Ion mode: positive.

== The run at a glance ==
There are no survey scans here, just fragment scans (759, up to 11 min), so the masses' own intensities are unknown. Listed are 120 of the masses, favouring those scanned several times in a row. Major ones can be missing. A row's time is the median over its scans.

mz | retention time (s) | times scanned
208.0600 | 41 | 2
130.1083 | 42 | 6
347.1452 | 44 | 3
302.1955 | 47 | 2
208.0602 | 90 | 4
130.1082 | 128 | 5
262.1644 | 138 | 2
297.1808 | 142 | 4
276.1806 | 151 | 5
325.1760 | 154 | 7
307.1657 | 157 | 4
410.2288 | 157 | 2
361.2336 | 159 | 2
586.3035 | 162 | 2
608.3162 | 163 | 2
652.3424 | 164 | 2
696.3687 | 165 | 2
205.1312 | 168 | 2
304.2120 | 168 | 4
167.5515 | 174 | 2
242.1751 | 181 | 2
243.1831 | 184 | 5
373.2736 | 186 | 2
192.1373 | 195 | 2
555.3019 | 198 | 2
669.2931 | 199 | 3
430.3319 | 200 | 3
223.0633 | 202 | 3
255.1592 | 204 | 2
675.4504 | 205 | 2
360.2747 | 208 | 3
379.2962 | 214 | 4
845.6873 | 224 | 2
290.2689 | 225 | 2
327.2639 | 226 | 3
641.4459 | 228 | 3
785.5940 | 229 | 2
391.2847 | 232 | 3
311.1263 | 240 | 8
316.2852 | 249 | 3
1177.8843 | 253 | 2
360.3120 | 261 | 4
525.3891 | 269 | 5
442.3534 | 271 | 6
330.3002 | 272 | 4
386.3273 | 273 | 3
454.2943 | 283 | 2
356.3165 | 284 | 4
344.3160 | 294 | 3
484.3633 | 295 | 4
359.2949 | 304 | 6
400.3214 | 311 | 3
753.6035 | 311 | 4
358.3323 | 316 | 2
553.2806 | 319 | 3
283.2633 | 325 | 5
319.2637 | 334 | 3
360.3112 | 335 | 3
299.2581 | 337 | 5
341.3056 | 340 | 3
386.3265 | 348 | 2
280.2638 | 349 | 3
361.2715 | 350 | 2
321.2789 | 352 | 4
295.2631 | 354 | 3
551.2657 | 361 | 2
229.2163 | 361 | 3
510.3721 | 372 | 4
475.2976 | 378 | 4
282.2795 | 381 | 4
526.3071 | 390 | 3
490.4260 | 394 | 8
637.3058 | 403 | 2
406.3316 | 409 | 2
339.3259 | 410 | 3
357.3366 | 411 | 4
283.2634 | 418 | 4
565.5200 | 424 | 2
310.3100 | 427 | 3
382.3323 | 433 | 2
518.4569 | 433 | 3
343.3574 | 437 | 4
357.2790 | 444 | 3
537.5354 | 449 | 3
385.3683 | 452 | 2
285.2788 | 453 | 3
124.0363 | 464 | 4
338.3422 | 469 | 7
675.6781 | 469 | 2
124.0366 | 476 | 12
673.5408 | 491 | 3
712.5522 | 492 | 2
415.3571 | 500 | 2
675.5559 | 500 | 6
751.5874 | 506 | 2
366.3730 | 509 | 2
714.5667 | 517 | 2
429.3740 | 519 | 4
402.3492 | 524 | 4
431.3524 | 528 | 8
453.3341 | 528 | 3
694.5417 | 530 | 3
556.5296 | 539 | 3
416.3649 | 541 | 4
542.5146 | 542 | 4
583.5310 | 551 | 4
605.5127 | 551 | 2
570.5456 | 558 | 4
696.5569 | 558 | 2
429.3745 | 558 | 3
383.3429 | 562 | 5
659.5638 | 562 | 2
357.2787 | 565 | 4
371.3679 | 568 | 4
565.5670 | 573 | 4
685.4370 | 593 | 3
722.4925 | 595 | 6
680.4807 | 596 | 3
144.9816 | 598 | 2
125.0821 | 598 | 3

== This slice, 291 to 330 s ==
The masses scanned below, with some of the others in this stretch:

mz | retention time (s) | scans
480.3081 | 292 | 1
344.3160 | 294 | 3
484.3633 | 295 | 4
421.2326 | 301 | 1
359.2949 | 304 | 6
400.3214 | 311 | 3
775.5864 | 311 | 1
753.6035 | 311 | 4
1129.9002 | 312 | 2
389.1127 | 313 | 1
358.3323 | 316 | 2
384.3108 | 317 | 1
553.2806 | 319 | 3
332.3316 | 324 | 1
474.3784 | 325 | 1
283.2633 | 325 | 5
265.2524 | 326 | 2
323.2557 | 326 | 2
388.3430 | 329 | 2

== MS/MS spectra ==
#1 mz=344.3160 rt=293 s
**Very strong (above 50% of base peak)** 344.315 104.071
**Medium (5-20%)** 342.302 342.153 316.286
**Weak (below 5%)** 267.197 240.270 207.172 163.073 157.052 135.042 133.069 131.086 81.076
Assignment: The ion is C20H42NO3+.
Peak formulas, by exact mass:
  m/z 344.315 C20H42NO3+ (precursor)
  m/z 316.286 C18H38NO3+ (loss of C2H4)
  m/z 131.086 C10H11+
  m/z 104.071 C4H10NO2+

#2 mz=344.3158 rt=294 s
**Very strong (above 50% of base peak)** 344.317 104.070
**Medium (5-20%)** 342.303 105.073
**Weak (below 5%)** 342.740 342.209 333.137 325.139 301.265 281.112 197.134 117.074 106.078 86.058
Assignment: Tentative composition C20H42NO3+.
Peak formulas, by exact mass:
  m/z 344.317 C20H42NO3+ (precursor)
  m/z 104.070 C4H10NO2+

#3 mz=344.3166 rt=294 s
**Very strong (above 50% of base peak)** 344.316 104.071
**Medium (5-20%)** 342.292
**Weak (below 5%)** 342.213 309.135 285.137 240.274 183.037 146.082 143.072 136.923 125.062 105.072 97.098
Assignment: Tentative composition C20H42NO3+. Class: Carboxylic acids and derivatives.
Peak formulas, by exact mass:
  m/z 344.316 C20H42NO3+ (precursor)
  m/z 104.071 C4H10NO2+

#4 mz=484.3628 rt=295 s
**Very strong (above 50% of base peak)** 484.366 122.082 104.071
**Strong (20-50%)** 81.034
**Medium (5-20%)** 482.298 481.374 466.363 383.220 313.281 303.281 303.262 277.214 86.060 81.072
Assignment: By mass alone: 104.071 C4H10NO2+, 86.060 C4H8NO+, 81.034 C5H5O+.

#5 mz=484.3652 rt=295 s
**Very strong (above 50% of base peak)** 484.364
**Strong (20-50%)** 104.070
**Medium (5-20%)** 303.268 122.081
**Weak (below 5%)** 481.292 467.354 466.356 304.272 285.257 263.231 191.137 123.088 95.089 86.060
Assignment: Mass differences fit H2O to 466.356. By mass alone: 122.081 C4H12NO3+, 104.070 C4H10NO2+, 86.060 C4H8NO+.

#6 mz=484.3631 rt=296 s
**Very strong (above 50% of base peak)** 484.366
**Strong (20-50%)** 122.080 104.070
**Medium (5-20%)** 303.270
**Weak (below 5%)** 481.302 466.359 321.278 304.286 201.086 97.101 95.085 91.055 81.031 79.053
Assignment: By mass alone: 104.070 C4H10NO2+, 97.101 C7H13+, 95.085 C7H11+.

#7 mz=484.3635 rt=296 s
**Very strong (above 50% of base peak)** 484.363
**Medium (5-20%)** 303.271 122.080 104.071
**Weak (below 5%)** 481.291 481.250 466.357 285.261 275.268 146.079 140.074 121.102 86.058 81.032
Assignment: By mass alone: 121.102 C9H13+, 104.071 C4H10NO2+.

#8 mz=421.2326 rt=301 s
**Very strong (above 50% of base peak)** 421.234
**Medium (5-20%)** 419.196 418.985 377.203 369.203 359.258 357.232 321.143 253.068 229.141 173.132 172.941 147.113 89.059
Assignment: [M+Na]+ of C18H39O7P; a weak lead is Tri(butoxyethyl)phosphate, CCCCOCCOP(=O)(OCCOCCCC)OCCOCCCC or something close to it.

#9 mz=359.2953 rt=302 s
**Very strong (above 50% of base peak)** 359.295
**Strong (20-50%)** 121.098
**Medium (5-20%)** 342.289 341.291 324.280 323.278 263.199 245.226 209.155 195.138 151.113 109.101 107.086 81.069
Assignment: The ion is C24H39O2+.

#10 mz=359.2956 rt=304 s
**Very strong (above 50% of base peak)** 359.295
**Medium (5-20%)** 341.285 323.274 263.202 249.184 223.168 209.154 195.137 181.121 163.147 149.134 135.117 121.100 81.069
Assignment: The ion is C24H39O2+. Class: Steroids and steroid derivatives.
Peak formulas, by exact mass:
  m/z 359.295 C24H39O2+ (precursor)
  m/z 341.285 C24H37O+ (loss of H2O)
  m/z 323.274 C24H35+ (loss of 2 H2O)
  m/z 249.184 C16H25O2+
  m/z 223.168 C14H23O2+
  m/z 209.154 C13H21O2+
  m/z 195.137 C12H19O2+
  m/z 181.121 C11H17O2+
  m/z 135.117 C10H15+
  m/z 81.069 C6H9+

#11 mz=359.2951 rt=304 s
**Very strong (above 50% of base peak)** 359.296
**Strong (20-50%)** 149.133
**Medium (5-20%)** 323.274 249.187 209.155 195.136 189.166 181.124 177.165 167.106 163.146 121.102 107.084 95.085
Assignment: The ion is C24H39O2+.

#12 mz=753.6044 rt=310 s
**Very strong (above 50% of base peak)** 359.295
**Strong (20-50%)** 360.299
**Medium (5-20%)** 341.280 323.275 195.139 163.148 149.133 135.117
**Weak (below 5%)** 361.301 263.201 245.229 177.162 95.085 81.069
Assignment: The ion is C48H81O6+. Class: Steroids and steroid derivatives.
Peak formulas, by exact mass:
  m/z 359.295 C24H39O2+
  m/z 323.275 C24H35+
  m/z 163.148 C12H19+
  m/z 149.133 C11H17+
  m/z 135.117 C10H15+
  m/z 95.085 C7H11+
  m/z 81.069 C6H9+

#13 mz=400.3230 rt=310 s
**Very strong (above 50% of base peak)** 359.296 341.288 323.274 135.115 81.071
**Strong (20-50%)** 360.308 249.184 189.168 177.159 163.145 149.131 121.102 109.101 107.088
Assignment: By mass alone: 109.101 C8H13+.

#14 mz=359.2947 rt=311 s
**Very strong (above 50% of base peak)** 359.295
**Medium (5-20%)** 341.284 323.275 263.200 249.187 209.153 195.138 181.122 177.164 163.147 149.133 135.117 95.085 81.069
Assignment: [M+H-H2O]+ of C24H40O3; best candidate, uncertain: Lithocholic acid, CC(CCC(=O)O)C1CCC2C3CCC4CC(O)CCC4(C)C3CCC12C. Class: Steroids and steroid derivatives.
Peak formulas, by exact mass:
  m/z 359.295 C24H39O2+ (precursor)
  m/z 341.284 C24H37O+ (loss of H2O)
  m/z 263.200 C17H27O2+ (loss of C7H12)
  m/z 209.153 C13H21O2+
  m/z 195.138 C12H19O2+
  m/z 181.122 C11H17O2+
  m/z 177.164 C13H21+
  m/z 163.147 C12H19+
  m/z 149.133 C11H17+
  m/z 135.117 C10H15+
  m/z 95.085 C7H11+
  m/z 81.069 C6H9+
Possible structures for C24H40O3 [M+H-H2O]+ (probability):
  Lithocholic acid, CC(CCC(=O)O)C1CCC2C3CCC4CC(O)CCC4(C)C3CCC12C 52%
  CC(CCC(=O)O)C1CCC2C3CCC4(O)CCCCC4(C)C3CCC12C 4%
  CC(CCC(=O)O)C1CCC2C3CCC4CCCC(O)C4(C)C3CCC12C 4%
  not listed 40%

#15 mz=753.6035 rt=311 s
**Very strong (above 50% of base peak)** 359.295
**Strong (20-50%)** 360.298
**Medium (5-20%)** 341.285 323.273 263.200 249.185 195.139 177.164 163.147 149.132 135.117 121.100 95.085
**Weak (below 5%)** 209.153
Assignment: The ion is C48H81O6+. Class: Steroids and steroid derivatives.
Peak formulas, by exact mass:
  m/z 359.295 C24H39O2+
  m/z 341.285 C24H37O+
  m/z 323.273 C24H35+
  m/z 263.200 C17H27O2+
  m/z 249.185 C16H25O2+
  m/z 209.153 C13H21O2+
  m/z 195.139 C12H19O2+
  m/z 177.164 C13H21+
  m/z 149.132 C11H17+
  m/z 135.117 C10H15+
  m/z 121.100 C9H13+
  m/z 95.085 C7H11+

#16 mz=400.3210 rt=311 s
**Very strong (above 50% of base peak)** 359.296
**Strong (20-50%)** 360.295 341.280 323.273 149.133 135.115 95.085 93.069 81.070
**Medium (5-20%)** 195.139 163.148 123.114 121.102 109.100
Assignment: The ion is C26H42NO2+. Another ion of the same compound would help confirm this.

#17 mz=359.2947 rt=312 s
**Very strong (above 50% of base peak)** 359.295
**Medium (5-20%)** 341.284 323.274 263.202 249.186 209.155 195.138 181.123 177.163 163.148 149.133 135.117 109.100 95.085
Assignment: The ion is C24H39O2+. Class: Steroids and steroid derivatives.
Peak formulas, by exact mass:
  m/z 359.295 C24H39O2+ (precursor)
  m/z 341.284 C24H37O+ (loss of H2O)
  m/z 323.274 C24H35+ (loss of 2 H2O)
  m/z 249.186 C16H25O2+
  m/z 195.138 C12H19O2+
  m/z 181.123 C11H17O2+
  m/z 177.163 C13H21+
  m/z 163.148 C12H19+
  m/z 149.133 C11H17+
  m/z 135.117 C10H15+
  m/z 109.100 C8H13+
  m/z 95.085 C7H11+

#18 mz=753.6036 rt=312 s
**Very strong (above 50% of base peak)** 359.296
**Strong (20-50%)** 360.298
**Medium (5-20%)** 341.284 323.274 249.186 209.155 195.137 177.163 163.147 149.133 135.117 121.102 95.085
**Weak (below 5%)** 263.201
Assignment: The ion is C48H81O6+. Class: Steroids and steroid derivatives.
Peak formulas, by exact mass:
  m/z 359.296 C24H39O2+
  m/z 341.284 C24H37O+
  m/z 323.274 C24H35+
  m/z 263.201 C17H27O2+
  m/z 249.186 C16H25O2+
  m/z 195.137 C12H19O2+
  m/z 177.163 C13H21+
  m/z 163.147 C12H19+
  m/z 149.133 C11H17+
  m/z 135.117 C10H15+
  m/z 95.085 C7H11+

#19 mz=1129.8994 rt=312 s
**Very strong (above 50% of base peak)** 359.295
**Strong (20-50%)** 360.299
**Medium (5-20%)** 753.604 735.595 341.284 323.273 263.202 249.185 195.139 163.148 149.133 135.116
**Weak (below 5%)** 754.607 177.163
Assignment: By mass alone: 163.148 C12H19+, 149.133 C11H17+, 135.116 C10H15+.

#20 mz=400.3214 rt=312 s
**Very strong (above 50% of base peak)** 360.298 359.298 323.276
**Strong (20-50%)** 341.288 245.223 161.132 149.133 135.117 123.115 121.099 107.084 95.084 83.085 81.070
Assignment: Tentative composition C26H42NO2+. Much of the strong signal is not assigned to this ion.

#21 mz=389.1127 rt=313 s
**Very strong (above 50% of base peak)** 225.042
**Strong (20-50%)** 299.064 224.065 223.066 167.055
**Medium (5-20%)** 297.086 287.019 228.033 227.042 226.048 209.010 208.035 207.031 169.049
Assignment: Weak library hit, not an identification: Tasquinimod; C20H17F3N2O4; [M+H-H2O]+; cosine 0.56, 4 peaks.

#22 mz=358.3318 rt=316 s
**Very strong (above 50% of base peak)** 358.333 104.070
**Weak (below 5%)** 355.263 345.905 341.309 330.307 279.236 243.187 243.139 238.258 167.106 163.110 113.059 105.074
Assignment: Tentative composition C21H44NO3+.
Peak formulas, by exact mass:
  m/z 358.333 C21H44NO3+ (precursor)
  m/z 104.070 C4H10NO2+

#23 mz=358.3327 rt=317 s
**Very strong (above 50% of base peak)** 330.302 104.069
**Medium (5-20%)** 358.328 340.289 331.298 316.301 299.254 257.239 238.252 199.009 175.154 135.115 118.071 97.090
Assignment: Tentative composition C21H44NO3+. This scan alone may not settle the call.

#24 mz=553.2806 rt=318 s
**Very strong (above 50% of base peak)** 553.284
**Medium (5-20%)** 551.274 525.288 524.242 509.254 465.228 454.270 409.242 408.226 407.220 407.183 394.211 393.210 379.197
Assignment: Mass differences fit C6H10O4 to 407.220.

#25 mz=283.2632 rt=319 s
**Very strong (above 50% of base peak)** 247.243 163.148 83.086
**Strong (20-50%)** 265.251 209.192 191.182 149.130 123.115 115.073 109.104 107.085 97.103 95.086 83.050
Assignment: Mass differences fit H2O to 265.251. By mass alone: 95.086 C7H11+, 83.086 C6H11+, 83.050 C5H7O+.

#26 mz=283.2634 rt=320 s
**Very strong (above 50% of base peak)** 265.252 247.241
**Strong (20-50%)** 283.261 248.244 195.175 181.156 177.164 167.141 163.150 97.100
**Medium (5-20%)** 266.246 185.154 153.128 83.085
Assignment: Mass differences fit H2O to 265.252, 2 H2O to 247.241. Candidate ion formulas, none certain: C18H35O2+, score 0.88. Top candidate: [M+H]+ of C18H34O2. Under C18H35O2+: peaks explained: 265.252 C18H33O+, 247.241 C18H31+, 195.175 C13H23O+, 185.154 C11H21O2+, 83.085 C6H11+.

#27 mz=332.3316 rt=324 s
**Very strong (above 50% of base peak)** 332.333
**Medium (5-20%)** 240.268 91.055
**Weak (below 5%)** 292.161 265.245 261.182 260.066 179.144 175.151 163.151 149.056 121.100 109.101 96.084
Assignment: By mass alone: 121.100 C9H13+, 109.101 C8H13+, 91.055 C7H7+. Candidate ion formulas, none certain: C23H42N+, score 0.32.

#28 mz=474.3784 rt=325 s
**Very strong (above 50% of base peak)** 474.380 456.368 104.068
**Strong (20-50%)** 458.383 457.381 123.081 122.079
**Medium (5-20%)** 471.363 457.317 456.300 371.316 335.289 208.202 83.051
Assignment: Mass differences fit H2O to 456.368. By mass alone: 123.081 C8H11O+.

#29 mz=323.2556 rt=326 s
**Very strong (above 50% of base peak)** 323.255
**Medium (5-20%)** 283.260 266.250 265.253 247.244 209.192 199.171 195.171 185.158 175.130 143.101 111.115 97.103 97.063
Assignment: Unknown.

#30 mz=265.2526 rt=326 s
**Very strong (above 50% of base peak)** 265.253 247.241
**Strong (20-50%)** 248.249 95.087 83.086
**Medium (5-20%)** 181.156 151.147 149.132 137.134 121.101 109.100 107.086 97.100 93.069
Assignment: The ion is C18H33O+. Class: Fatty Acyls.
Peak formulas, by exact mass:
  m/z 265.253 C18H33O+ (precursor)
  m/z 247.241 C18H31+ (loss of H2O)
  m/z 151.147 C11H19+
  m/z 149.132 C11H17+
  m/z 121.101 C9H13+
  m/z 107.086 C8H11+
  m/z 93.069 C7H9+
  m/z 83.086 C6H11+

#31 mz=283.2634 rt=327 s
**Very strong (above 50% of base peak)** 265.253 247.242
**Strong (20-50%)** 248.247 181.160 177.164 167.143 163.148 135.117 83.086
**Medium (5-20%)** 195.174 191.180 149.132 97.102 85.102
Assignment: The ion is C18H35O2+.
Peak formulas, by exact mass:
  m/z 265.253 C18H33O+ (loss of H2O)
  m/z 247.242 C18H31+ (loss of 2 H2O)
  m/z 195.174 C13H23O+ (loss of C5H12O)
  m/z 167.143 C11H19O+
  m/z 149.132 C11H17+
  m/z 135.117 C10H15+
  m/z 83.086 C6H11+

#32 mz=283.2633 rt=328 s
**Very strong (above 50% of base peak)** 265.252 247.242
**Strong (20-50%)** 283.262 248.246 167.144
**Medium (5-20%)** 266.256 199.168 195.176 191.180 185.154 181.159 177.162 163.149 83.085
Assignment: The ion is C18H35O2+.
Peak formulas, by exact mass:
  m/z 283.262 C18H35O2+ (precursor)
  m/z 265.252 C18H33O+ (loss of H2O)
  m/z 247.242 C18H31+ (loss of 2 H2O)
  m/z 199.168 C12H23O2+ (loss of C6H12)
  m/z 185.154 C11H21O2+ (loss of C7H14)
  m/z 181.159 C12H21O+
  m/z 83.085 C6H11+

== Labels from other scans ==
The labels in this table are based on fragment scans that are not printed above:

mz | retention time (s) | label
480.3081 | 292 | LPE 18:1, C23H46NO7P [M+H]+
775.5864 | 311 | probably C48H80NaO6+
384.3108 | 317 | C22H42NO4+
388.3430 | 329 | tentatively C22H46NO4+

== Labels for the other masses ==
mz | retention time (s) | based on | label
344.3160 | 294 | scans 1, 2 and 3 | C20H42NO3+
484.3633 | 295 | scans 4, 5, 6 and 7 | unassigned
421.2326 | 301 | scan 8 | tentatively Tri(butoxyethyl)phosphate or an isomer, C18H39O7P [M+Na]+, usually a lab contaminant
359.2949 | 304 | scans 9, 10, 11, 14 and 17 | tentatively Lithocholic acid, C24H40O3 [M+H-H2O]+
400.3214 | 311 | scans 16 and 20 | probably C26H42NO2+
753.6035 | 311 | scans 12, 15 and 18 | C48H81O6+
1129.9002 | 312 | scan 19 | unassigned
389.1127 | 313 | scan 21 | unassigned
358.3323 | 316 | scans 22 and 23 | tentatively C21H44NO3+
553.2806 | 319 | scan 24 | unassigned
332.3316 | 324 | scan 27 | unassigned
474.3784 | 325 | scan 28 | unassigned
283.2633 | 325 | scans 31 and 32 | C18H35O2+
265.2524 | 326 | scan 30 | C18H33O+
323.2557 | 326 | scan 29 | unassigned